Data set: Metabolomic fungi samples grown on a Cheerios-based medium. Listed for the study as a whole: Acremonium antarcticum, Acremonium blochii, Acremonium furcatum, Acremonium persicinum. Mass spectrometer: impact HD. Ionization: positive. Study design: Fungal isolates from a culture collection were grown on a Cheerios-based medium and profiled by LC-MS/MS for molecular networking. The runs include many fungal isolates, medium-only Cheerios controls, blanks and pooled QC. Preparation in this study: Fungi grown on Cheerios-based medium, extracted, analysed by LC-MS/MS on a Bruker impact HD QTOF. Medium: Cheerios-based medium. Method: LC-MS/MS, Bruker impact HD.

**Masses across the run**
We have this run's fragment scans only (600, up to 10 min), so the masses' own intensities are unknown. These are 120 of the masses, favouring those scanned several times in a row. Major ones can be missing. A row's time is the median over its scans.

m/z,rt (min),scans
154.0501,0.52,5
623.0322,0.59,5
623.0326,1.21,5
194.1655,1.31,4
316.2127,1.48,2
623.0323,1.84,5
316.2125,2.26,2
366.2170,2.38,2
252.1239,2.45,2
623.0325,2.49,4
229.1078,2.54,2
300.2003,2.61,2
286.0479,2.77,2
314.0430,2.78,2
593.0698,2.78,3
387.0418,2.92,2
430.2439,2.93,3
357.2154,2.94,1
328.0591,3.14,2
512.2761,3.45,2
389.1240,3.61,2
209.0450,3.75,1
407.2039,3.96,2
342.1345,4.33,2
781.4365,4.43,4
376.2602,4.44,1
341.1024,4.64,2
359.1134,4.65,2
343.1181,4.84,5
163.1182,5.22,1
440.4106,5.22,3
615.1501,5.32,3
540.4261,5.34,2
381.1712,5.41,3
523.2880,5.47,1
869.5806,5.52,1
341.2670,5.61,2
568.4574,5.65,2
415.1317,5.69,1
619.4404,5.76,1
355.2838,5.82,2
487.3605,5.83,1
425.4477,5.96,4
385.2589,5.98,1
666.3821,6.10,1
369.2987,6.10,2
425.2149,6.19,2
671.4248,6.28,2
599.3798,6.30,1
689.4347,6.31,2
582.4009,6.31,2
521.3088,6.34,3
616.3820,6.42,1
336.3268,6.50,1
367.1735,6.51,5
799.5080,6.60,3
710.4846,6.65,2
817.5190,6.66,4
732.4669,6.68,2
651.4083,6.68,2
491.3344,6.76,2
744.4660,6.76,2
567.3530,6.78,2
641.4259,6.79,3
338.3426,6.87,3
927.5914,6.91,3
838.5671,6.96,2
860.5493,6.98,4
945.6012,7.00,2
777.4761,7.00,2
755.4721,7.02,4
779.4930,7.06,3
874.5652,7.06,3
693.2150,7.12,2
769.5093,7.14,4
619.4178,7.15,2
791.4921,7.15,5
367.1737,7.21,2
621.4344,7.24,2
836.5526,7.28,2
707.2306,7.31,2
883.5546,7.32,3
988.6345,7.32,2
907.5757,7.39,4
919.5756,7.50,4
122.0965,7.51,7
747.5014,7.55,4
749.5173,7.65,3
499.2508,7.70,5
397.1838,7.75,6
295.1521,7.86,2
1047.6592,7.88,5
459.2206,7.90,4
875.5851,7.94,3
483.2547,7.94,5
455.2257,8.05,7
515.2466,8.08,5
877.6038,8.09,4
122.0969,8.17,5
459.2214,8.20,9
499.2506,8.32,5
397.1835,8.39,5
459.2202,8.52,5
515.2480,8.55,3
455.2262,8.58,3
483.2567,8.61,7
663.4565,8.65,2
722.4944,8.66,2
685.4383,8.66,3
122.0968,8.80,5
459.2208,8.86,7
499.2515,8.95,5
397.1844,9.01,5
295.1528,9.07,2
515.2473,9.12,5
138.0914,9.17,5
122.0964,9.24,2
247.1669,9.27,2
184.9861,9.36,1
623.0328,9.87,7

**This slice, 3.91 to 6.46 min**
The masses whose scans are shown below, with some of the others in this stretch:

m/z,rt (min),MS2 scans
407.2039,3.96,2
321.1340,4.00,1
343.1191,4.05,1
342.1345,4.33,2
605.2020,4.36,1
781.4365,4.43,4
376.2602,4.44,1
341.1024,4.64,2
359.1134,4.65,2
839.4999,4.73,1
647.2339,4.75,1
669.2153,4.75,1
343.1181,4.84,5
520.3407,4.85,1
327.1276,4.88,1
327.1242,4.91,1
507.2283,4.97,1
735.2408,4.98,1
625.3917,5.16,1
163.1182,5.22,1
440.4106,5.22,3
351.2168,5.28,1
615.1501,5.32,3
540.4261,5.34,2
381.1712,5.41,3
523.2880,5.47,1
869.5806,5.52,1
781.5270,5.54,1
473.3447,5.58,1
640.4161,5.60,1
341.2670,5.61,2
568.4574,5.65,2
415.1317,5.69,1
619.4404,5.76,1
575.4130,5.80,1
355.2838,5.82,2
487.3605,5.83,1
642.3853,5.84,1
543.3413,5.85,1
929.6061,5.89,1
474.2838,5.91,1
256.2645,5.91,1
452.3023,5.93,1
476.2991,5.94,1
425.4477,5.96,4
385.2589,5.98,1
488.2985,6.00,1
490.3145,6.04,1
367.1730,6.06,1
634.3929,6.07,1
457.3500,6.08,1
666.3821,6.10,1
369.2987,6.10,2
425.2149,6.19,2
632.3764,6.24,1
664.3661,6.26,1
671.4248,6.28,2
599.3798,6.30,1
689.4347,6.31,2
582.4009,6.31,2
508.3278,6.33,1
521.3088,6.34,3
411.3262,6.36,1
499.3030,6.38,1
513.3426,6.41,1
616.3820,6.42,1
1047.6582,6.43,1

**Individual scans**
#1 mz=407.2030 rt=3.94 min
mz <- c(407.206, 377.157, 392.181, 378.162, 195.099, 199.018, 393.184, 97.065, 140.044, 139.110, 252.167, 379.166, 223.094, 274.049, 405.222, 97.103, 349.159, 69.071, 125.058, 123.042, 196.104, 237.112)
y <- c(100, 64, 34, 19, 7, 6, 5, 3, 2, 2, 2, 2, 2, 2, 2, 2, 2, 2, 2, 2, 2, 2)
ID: Candidate ion formulas, none certain: C20H32NaO7+, score 0.09.

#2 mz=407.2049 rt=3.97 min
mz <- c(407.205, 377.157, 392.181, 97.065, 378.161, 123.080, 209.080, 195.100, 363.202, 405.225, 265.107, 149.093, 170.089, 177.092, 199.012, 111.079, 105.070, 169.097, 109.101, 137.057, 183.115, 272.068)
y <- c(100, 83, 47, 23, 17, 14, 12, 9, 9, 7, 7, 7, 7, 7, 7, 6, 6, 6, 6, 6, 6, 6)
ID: Low-mass fragments fit 109.101 C8H13+, 105.070 C8H9+.

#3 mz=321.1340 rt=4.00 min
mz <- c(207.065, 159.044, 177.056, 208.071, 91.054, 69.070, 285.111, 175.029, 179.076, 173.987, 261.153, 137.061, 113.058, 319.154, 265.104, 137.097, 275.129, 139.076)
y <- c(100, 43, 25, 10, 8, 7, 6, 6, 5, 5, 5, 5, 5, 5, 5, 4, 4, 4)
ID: Formula C17H20O6, ion [M+H]+. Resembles mycophenolic acid (COc1c(C)c2c(c(O)c1CC=C(C)CCC(=O)O)C(=O)OC2) but not peak for peak; possibly an isomer. Class: Isocoumarans.
Peaks:
159.044 C10H7O2+
207.065 C11H11O4+
275.129 C16H19O4+ (loss of CH2O2)
285.111 C17H17O4+ (loss of 2 H2O)

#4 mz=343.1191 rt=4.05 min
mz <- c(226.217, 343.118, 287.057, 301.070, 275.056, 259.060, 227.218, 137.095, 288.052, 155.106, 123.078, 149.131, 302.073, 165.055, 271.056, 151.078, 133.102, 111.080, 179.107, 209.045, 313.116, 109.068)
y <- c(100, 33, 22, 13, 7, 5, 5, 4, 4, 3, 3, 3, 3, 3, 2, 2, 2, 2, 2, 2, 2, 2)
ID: Composition C19H19O6+; not identified further. A better scan would help confirm this. Much of the strong signal is not assigned to this ion.

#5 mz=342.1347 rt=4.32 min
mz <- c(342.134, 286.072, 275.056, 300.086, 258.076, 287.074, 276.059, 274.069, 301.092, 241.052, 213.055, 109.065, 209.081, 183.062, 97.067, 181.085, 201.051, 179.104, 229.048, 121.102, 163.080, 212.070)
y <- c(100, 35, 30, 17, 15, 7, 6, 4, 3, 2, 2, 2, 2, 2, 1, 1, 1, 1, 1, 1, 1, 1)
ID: Composition C19H20NO5+; not identified further.
Peaks:
109.065 C7H9O+
213.055 C13H9O3+
258.076 C14H12NO4+ (loss of C5H8O)
274.069 C14H12NO5+ (loss of C5H8)
286.072 C15H12NO5+ (loss of C4H8)
300.086 C16H14NO5+ (loss of C3H6)
342.134 C19H20NO5+ (precursor)

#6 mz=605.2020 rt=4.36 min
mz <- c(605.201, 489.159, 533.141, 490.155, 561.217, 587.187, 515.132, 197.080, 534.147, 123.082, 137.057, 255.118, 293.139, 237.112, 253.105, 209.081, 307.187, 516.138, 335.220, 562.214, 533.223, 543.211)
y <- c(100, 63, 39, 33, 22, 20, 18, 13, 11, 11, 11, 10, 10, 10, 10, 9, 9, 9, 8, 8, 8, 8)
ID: Precursor loses H2O to 587.187. Candidate ion formulas, none certain: C34H29N4O7+, score 0.17.

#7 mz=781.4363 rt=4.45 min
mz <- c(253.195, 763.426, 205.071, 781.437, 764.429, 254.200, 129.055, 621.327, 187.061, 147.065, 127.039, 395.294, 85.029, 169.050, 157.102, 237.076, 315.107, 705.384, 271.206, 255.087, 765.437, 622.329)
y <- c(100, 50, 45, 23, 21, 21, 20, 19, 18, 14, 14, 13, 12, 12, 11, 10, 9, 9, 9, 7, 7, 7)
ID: Ion C41H65O14+, likely [M+H]+ of C41H64O14; structure open. Likely class: Steroids and steroid derivatives.
Peaks:
85.029 C4H5O2+
127.039 C6H7O3+
129.055 C6H9O3+
147.065 C6H11O4+
157.102 C12H13+
169.050 C8H9O4+
187.061 C8H11O5+
205.071 C8H13O6+
237.076 C12H13O5+
253.195 C19H25+
255.087 C12H15O6+
271.206 C19H27O+
315.107 C14H19O8+
395.294 C27H39O2+
621.327 C33H49O11+
705.384 C38H57O12+ (loss of C3H8O2)
763.426 C41H63O13+ (loss of H2O)
781.437 C41H65O14+ (precursor)

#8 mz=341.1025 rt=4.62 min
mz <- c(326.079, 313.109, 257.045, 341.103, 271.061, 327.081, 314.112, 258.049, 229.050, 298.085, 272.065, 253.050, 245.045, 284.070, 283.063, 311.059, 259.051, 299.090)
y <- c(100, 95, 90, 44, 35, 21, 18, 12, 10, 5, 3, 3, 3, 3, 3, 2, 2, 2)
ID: Composition C19H17O6+; not identified further.
Peaks:
229.050 C13H9O4+
257.045 C14H9O5+ (loss of C5H8O)
271.061 C15H11O5+ (loss of C4H6O)
313.109 C18H17O5+ (loss of CO)
341.103 C19H17O6+ (precursor)

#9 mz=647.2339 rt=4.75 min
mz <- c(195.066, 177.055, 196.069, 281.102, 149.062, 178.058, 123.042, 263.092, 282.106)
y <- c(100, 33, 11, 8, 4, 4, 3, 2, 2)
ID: Best ion formula, uncertain: C32H39O14+.
Chance of each structure for C32H38O14 [M+H]+:
CC1CC(=O)OC(C)Cc2cc(O)cc(O)c2C(=O)OC(C)CC(=O)OC(C)Cc2cc(O)cc(O)c2C(=O)OC(C)CC(=O)O1 (0.35)
Obuticin, CC1CC(=O)OC(C)Cc2cc(O)cc(O)c2C(=O)OC(C)Cc2cc(O)cc(O)c2C(=O)OC(C)CC(=O)OC(C)CC(=O)O1 (0.16)
something else (0.49)
Peaks:
177.055 C10H9O3+
195.066 C10H11O4+
281.102 C14H17O6+

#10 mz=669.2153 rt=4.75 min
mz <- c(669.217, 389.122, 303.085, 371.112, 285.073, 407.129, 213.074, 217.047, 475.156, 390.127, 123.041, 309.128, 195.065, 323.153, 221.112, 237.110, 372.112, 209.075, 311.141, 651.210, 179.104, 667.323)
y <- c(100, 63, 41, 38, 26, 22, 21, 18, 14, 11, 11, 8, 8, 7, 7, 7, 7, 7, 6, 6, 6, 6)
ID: [M+Na]+ of C32H38O14; a weak lead is CC1CC(=O)OC(C)Cc2cc(O)cc(O)c2C(=O)OC(C)CC(=O)OC(C)Cc2cc(O)cc(O)c2C(=O)OC(C)CC(=O)O1 or something close to it. Likely class: Carboxylic acids and derivatives.
Chance of each structure for C32H38O14 [M+Na]+:
CC1CC(=O)OC(C)Cc2cc(O)cc(O)c2C(=O)OC(C)CC(=O)OC(C)Cc2cc(O)cc(O)c2C(=O)OC(C)CC(=O)O1 (0.32)
Obuticin, CC1CC(=O)OC(C)Cc2cc(O)cc(O)c2C(=O)OC(C)Cc2cc(O)cc(O)c2C(=O)OC(C)CC(=O)OC(C)CC(=O)O1 (0.14)
something else (0.54)
Peaks:
179.104 C9H16NaO2+
195.065 C10H11O4+
217.047 C10H10NaO4+
407.129 C18H24NaO9+
669.217 C32H38NaO14+ (precursor)

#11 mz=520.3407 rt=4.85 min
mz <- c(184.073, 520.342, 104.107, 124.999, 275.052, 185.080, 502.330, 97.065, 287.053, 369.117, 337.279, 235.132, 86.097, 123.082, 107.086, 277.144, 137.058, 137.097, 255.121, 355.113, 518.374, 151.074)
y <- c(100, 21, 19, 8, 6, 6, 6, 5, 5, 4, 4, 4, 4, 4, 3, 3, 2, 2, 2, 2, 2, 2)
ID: Lipid: LPC 18:2 (C26H50NO7P, [M+H]+).
Peaks:
97.065 C6H9O+
104.107 C5H14NO+
124.999 C2H6O4P+
184.073 C5H15NO4P+
185.080 C9H13O4+
502.330 C26H49NO6P+ (loss of H2O)
520.342 C26H51NO7P+ (precursor)

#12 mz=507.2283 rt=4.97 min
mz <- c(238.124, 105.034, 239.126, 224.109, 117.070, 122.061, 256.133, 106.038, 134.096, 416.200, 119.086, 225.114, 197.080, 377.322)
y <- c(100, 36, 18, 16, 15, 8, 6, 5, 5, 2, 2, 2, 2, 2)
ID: Level 2: Asperphenamate | C32H30N2O4 | [M+H]+ | O=C(NC(COC(=O)C(Cc1ccccc1)NC(=O)c1ccccc1)Cc1ccccc1)c1ccccc1. Class: Organic acids and derivatives / Carboxylic acids and derivatives.
Peaks:
105.034 C7H5O+ benzoyl
117.070 C9H9+
122.061 C7H8NO+ from *NC(=O)c1ccccc1
134.096 C9H12N+
238.124 C16H16NO+ from *CC(Cc1ccccc1)NC(=O)c1ccccc1
256.133 C16H18NO2+

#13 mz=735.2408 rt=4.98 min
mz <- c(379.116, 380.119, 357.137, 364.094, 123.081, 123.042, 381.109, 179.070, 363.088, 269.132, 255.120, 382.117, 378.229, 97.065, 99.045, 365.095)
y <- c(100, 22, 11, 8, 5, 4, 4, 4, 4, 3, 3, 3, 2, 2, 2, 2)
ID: Best ion formula, uncertain: C40H40NaO12+.
Peaks:
123.081 C8H11O+
357.137 C13H25O11+

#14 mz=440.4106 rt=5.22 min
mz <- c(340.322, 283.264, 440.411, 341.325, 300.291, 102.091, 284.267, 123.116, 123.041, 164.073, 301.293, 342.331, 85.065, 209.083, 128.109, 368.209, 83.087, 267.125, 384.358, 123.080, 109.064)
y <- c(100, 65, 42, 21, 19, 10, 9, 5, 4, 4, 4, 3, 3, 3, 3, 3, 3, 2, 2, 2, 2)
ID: Ion C27H54NO3+, likely [M+H]+ of C27H53NO3; structure open.
Chance of each structure for C27H53NO3 [M+H]+:
CCCCCCCCCCCCCCCC(=O)OCCN1C(C)(C)CC(O)CC1(C)C (in silico) (0.20)
something else (0.80)
Peaks:
102.091 C5H12NO+
123.116 C9H15+
283.264 C18H35O2+
300.291 C18H38NO2+
340.322 C21H42NO2+
440.411 C27H54NO3+ (precursor)

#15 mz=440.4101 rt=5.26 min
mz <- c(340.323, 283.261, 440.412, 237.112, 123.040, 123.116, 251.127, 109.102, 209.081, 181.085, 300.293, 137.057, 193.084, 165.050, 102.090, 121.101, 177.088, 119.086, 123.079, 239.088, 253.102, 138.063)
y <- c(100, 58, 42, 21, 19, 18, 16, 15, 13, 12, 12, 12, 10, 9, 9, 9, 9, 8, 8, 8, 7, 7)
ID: Best ion formula, uncertain: C27H54NO3+.
Peaks:
102.090 C5H12NO+
109.102 C8H13+
119.086 C9H11+
121.101 C9H13+
123.079 C8H11O+
123.116 C9H15+
283.261 C18H35O2+
340.323 C21H42NO2+
440.412 C27H54NO3+ (precursor)

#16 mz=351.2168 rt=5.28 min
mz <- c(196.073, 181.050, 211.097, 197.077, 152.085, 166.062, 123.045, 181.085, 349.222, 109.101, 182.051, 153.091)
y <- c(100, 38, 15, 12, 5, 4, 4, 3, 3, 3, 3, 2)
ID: Best ion formula, uncertain: C20H31O5+.
Peaks:
181.050 C9H9O4+
211.097 C11H15O4+

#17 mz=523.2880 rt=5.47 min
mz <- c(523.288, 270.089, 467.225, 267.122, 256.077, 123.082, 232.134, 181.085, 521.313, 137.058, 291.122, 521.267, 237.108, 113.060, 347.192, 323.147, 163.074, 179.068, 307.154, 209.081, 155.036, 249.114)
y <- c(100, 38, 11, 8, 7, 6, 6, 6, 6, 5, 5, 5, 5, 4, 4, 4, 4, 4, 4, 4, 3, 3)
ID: Precursor loses C4H8 to 467.225.

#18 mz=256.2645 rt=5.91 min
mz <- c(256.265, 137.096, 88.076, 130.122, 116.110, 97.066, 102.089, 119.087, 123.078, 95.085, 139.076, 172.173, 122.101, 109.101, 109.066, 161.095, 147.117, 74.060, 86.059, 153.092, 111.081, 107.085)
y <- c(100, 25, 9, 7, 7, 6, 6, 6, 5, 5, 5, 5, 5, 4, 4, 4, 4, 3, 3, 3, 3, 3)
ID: Composition C16H34NO+; not identified further. A better scan would help confirm this.

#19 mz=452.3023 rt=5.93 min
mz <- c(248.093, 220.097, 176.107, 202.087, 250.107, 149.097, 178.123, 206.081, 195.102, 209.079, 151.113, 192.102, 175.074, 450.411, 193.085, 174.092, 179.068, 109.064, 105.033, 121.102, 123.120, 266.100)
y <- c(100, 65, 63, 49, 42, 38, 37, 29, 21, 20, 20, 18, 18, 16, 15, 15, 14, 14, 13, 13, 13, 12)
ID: Best ion formula, uncertain: C25H42NO6+.
Peaks:
105.033 C7H5O+
109.064 C7H9O+
121.102 C9H13+
149.097 C10H13O+
174.092 C11H12NO+
175.074 C11H11O2+
176.107 C11H14NO+
178.123 C11H16NO+
192.102 C11H14NO2+
193.085 C11H13O3+
195.102 C11H15O3+
202.087 C12H12NO2+
206.081 C11H12NO3+
220.097 C12H14NO3+
248.093 C13H14NO4+
250.107 C13H16NO4+
266.100 C13H16NO5+

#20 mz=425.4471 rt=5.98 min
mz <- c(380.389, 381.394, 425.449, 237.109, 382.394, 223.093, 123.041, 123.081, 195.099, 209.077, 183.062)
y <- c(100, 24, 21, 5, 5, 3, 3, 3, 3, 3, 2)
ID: [M+H]+ of C27H56N2O; a weak lead is N-[3-(dimethylamino)propyl]docosanamide, CCCCCCCCCCCCCCCCCCCCCC(=O)NCCCN(C)C or something close to it. Likely class: Fatty Acyls.
Peaks:
380.389 C25H50NO+ (loss of C2H7N)
425.449 C27H57N2O+ (precursor)

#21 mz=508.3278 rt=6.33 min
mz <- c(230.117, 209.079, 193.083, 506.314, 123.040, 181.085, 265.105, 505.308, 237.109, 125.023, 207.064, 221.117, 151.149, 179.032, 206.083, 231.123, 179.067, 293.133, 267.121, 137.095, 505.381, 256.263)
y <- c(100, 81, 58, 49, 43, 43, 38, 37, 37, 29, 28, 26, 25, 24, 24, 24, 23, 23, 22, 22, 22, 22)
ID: Best ion formula, uncertain: C28H46NO7+.

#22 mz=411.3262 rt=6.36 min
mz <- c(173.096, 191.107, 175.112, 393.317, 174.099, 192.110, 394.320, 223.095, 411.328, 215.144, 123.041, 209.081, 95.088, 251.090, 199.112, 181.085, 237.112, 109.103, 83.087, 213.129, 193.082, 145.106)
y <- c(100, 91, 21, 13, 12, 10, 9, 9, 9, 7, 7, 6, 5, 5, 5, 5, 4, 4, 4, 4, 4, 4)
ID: Ion C28H43O2+, likely [M+H]+ of C28H42O2; structure open. Likely class: Steroids and steroid derivatives.
Chance of each structure:
C=C(CCC(C)C1CCC2C3=C(CCC21C)C1(C)CCC(O)CC1=CC3=O)C(C)C as [M+H]+ (in silico) (0.13)
Ergosterol peroxide, CC(C)C(C)C=CC(C)C1CCC2C1(C)CCC1C23C=CC2(CC(O)CCC12C)OO3 as [M+H-H2O]+ (0.07)
something else (0.80)
Peaks:
173.096 C12H13O+
175.112 C12H15O+
191.107 C12H15O2+
199.112 C14H15O+
393.317 C28H41O+ (loss of H2O)
411.328 C28H43O2+ (precursor)

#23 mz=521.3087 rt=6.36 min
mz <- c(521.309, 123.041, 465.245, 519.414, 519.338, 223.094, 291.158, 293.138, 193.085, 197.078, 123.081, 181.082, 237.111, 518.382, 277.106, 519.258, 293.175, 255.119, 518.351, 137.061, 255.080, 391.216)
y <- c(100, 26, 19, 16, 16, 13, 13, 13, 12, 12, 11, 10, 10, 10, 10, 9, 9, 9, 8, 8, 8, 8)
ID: Ion C27H46NaO8+, likely [M+Na]+ of C27H46O8; structure open. A better scan would help confirm this.
Peaks:
123.081 C8H11O+
181.082 C8H14NaO3+
193.085 C11H13O3+
197.078 C8H14NaO4+
255.119 C11H20NaO5+
277.106 C15H17O5+
291.158 C17H23O4+
293.175 C17H25O4+
465.245 C23H38NaO8+ (loss of C4H8)
521.309 C27H46NaO8+ (precursor)

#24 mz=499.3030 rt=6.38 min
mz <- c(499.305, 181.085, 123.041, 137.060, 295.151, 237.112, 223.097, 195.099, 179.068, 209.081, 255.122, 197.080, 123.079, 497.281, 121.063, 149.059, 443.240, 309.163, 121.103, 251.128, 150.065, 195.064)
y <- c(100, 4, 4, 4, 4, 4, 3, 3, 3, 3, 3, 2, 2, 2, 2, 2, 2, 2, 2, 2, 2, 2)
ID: Ion C28H44NaO6+, likely [M+Na]+ of C28H44O6; structure open. Another ion of the same compound would help confirm this.
Peaks:
121.063 C6H10NaO+
149.059 C9H9O2+
181.085 C10H13O3+
195.064 C10H11O4+
195.099 C9H16NaO3+
223.097 C12H15O4+
237.112 C13H17O4+
251.128 C14H19O4+
443.240 C24H36NaO6+ (loss of C4H8)
499.305 C28H44NaO6+ (precursor)

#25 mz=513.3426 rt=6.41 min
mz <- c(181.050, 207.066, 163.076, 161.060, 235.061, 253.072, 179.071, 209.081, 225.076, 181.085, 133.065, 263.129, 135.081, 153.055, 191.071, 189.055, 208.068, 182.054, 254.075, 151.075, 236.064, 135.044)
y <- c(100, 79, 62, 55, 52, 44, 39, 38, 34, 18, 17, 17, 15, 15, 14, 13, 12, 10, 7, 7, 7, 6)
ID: Ion C28H49O8+, likely [M+H]+ of C28H48O8; structure open.
Peaks:
133.065 C9H9O+
135.044 C8H7O2+
135.081 C9H11O+
151.075 C9H11O2+
153.055 C8H9O3+
161.060 C10H9O2+
163.076 C10H11O2+
179.071 C10H11O3+
181.050 C9H9O4+
181.085 C10H13O3+
189.055 C11H9O3+
191.071 C11H11O3+
207.066 C11H11O4+
225.076 C11H13O5+
235.061 C12H11O5+
253.072 C12H13O6+
263.129 C15H19O4+

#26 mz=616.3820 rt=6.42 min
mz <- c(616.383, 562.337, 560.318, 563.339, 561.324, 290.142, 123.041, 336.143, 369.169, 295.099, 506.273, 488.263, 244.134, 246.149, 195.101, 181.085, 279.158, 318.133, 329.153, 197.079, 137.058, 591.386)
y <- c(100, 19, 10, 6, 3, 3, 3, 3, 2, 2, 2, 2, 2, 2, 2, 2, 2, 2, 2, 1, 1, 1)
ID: Precursor loses C4H8 to 560.318. Candidate ion formulas, none certain: C33H55NNaO8+, score 0.09.

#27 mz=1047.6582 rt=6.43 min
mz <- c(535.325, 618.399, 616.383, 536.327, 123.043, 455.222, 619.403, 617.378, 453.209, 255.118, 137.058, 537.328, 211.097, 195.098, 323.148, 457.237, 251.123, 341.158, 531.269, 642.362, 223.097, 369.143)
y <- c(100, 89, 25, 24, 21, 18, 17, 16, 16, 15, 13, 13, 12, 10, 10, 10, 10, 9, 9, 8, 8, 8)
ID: Comes out with scan 25, and the two masses fit one molecule, C28H48O8, as [M+H]+ there and [2M+Na]+ here. The ion is then C56H96NaO16+.
Peaks:
195.098 C9H16NaO3+
211.097 C11H15O4+
223.097 C12H15O4+
251.123 C12H20NaO4+
255.118 C11H20NaO5+

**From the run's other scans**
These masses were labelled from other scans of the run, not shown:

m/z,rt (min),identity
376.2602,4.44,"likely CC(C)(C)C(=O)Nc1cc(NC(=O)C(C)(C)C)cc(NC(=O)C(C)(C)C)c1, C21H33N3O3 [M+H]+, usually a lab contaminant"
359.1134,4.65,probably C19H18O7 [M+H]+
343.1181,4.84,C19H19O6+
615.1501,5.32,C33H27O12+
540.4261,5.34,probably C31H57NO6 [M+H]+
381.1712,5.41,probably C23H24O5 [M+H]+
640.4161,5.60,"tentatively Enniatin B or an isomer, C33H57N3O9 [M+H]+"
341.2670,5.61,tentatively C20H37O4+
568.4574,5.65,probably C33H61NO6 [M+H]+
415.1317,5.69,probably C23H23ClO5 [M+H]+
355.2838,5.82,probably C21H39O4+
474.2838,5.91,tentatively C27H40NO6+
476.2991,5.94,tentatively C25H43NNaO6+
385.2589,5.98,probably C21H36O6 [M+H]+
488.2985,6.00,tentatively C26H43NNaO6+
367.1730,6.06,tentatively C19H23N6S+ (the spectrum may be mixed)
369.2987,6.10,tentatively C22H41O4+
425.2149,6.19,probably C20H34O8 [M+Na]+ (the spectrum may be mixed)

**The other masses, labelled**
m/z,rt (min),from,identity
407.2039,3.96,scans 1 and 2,no label
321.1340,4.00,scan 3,"tentatively mycophenolic acid or an isomer, C17H20O6 [M+H]+"
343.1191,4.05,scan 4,probably C19H19O6+ (the spectrum may be mixed)
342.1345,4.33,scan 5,C19H20NO5+
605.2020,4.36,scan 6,no label
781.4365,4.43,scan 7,probably C41H64O14 [M+H]+
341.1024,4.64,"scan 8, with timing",probably [M+H-H2O]+ of the molecule that gives 359.1134 (C19H18O7)
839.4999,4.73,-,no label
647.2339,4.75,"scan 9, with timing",probably [M+H]+ of the molecule that gives 669.2153 (C32H38O14)
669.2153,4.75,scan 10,"tentatively CC1CC(=O)OC(C)Cc2cc(O)cc(O)c2C(=O)OC(C)CC(=O)OC(C)Cc2cc(O)cc(O)c2C(=O)OC(C)CC(=O)O1 or an isomer, C32H38O14 [M+Na]+"
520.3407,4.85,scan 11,"LPC 18:2, C26H50NO7P [M+H]+"
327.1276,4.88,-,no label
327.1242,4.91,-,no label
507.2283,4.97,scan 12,"putatively Asperphenamate, C32H30N2O4 [M+H]+"
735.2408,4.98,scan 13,tentatively C40H40NaO12+
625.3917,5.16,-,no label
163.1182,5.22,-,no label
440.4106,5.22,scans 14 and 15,probably C27H53NO3 [M+H]+
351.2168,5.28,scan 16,tentatively C20H31O5+
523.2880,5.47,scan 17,no label
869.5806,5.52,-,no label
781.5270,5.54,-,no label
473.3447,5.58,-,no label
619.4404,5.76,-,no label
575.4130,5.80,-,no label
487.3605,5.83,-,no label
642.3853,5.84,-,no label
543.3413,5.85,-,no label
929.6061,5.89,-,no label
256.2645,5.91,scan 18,probably C16H34NO+
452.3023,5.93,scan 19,tentatively C25H42NO6+
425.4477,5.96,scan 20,"tentatively N-[3-(dimethylamino)propyl]docosanamide or an isomer, C27H56N2O [M+H]+, usually a lab contaminant"
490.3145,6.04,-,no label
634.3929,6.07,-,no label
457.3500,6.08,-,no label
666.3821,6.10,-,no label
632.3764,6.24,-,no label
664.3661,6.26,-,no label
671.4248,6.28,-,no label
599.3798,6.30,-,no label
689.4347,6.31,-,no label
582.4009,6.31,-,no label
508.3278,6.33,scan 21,tentatively C28H46NO7+
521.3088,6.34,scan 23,probably C27H46O8 [M+Na]+
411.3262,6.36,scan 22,probably C28H42O2 [M+H]+
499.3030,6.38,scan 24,probably C28H44O6 [M+Na]+
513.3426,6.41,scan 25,probably C28H48O8 [M+H]+
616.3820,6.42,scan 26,no label
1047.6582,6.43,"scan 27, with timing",probably [2M+Na]+ of the molecule that gives 513.3426 (C28H48O8)

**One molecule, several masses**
- At 4.65 min, 2 masses probably come from one molecule, C19H18O7: 359.1134 [M+H]+ and 341.1024 [M+H-H2O]+.
- At 4.75 min, 2 masses probably come from one molecule, tentatively CC1CC(=O)OC(C)Cc2cc(O)cc(O)c2C(=O)OC(C)CC(=O)OC(C)Cc2cc(O)cc(O)c2C(=O)OC(C)CC(=O)O1 or an isomer (C32H38O14): 669.2153 [M+Na]+ and 647.2339 [M+H]+.
- At 6.41 min, 2 masses probably come from one molecule, C28H48O8: 513.3426 [M+H]+ and 1047.6582 [2M+Na]+.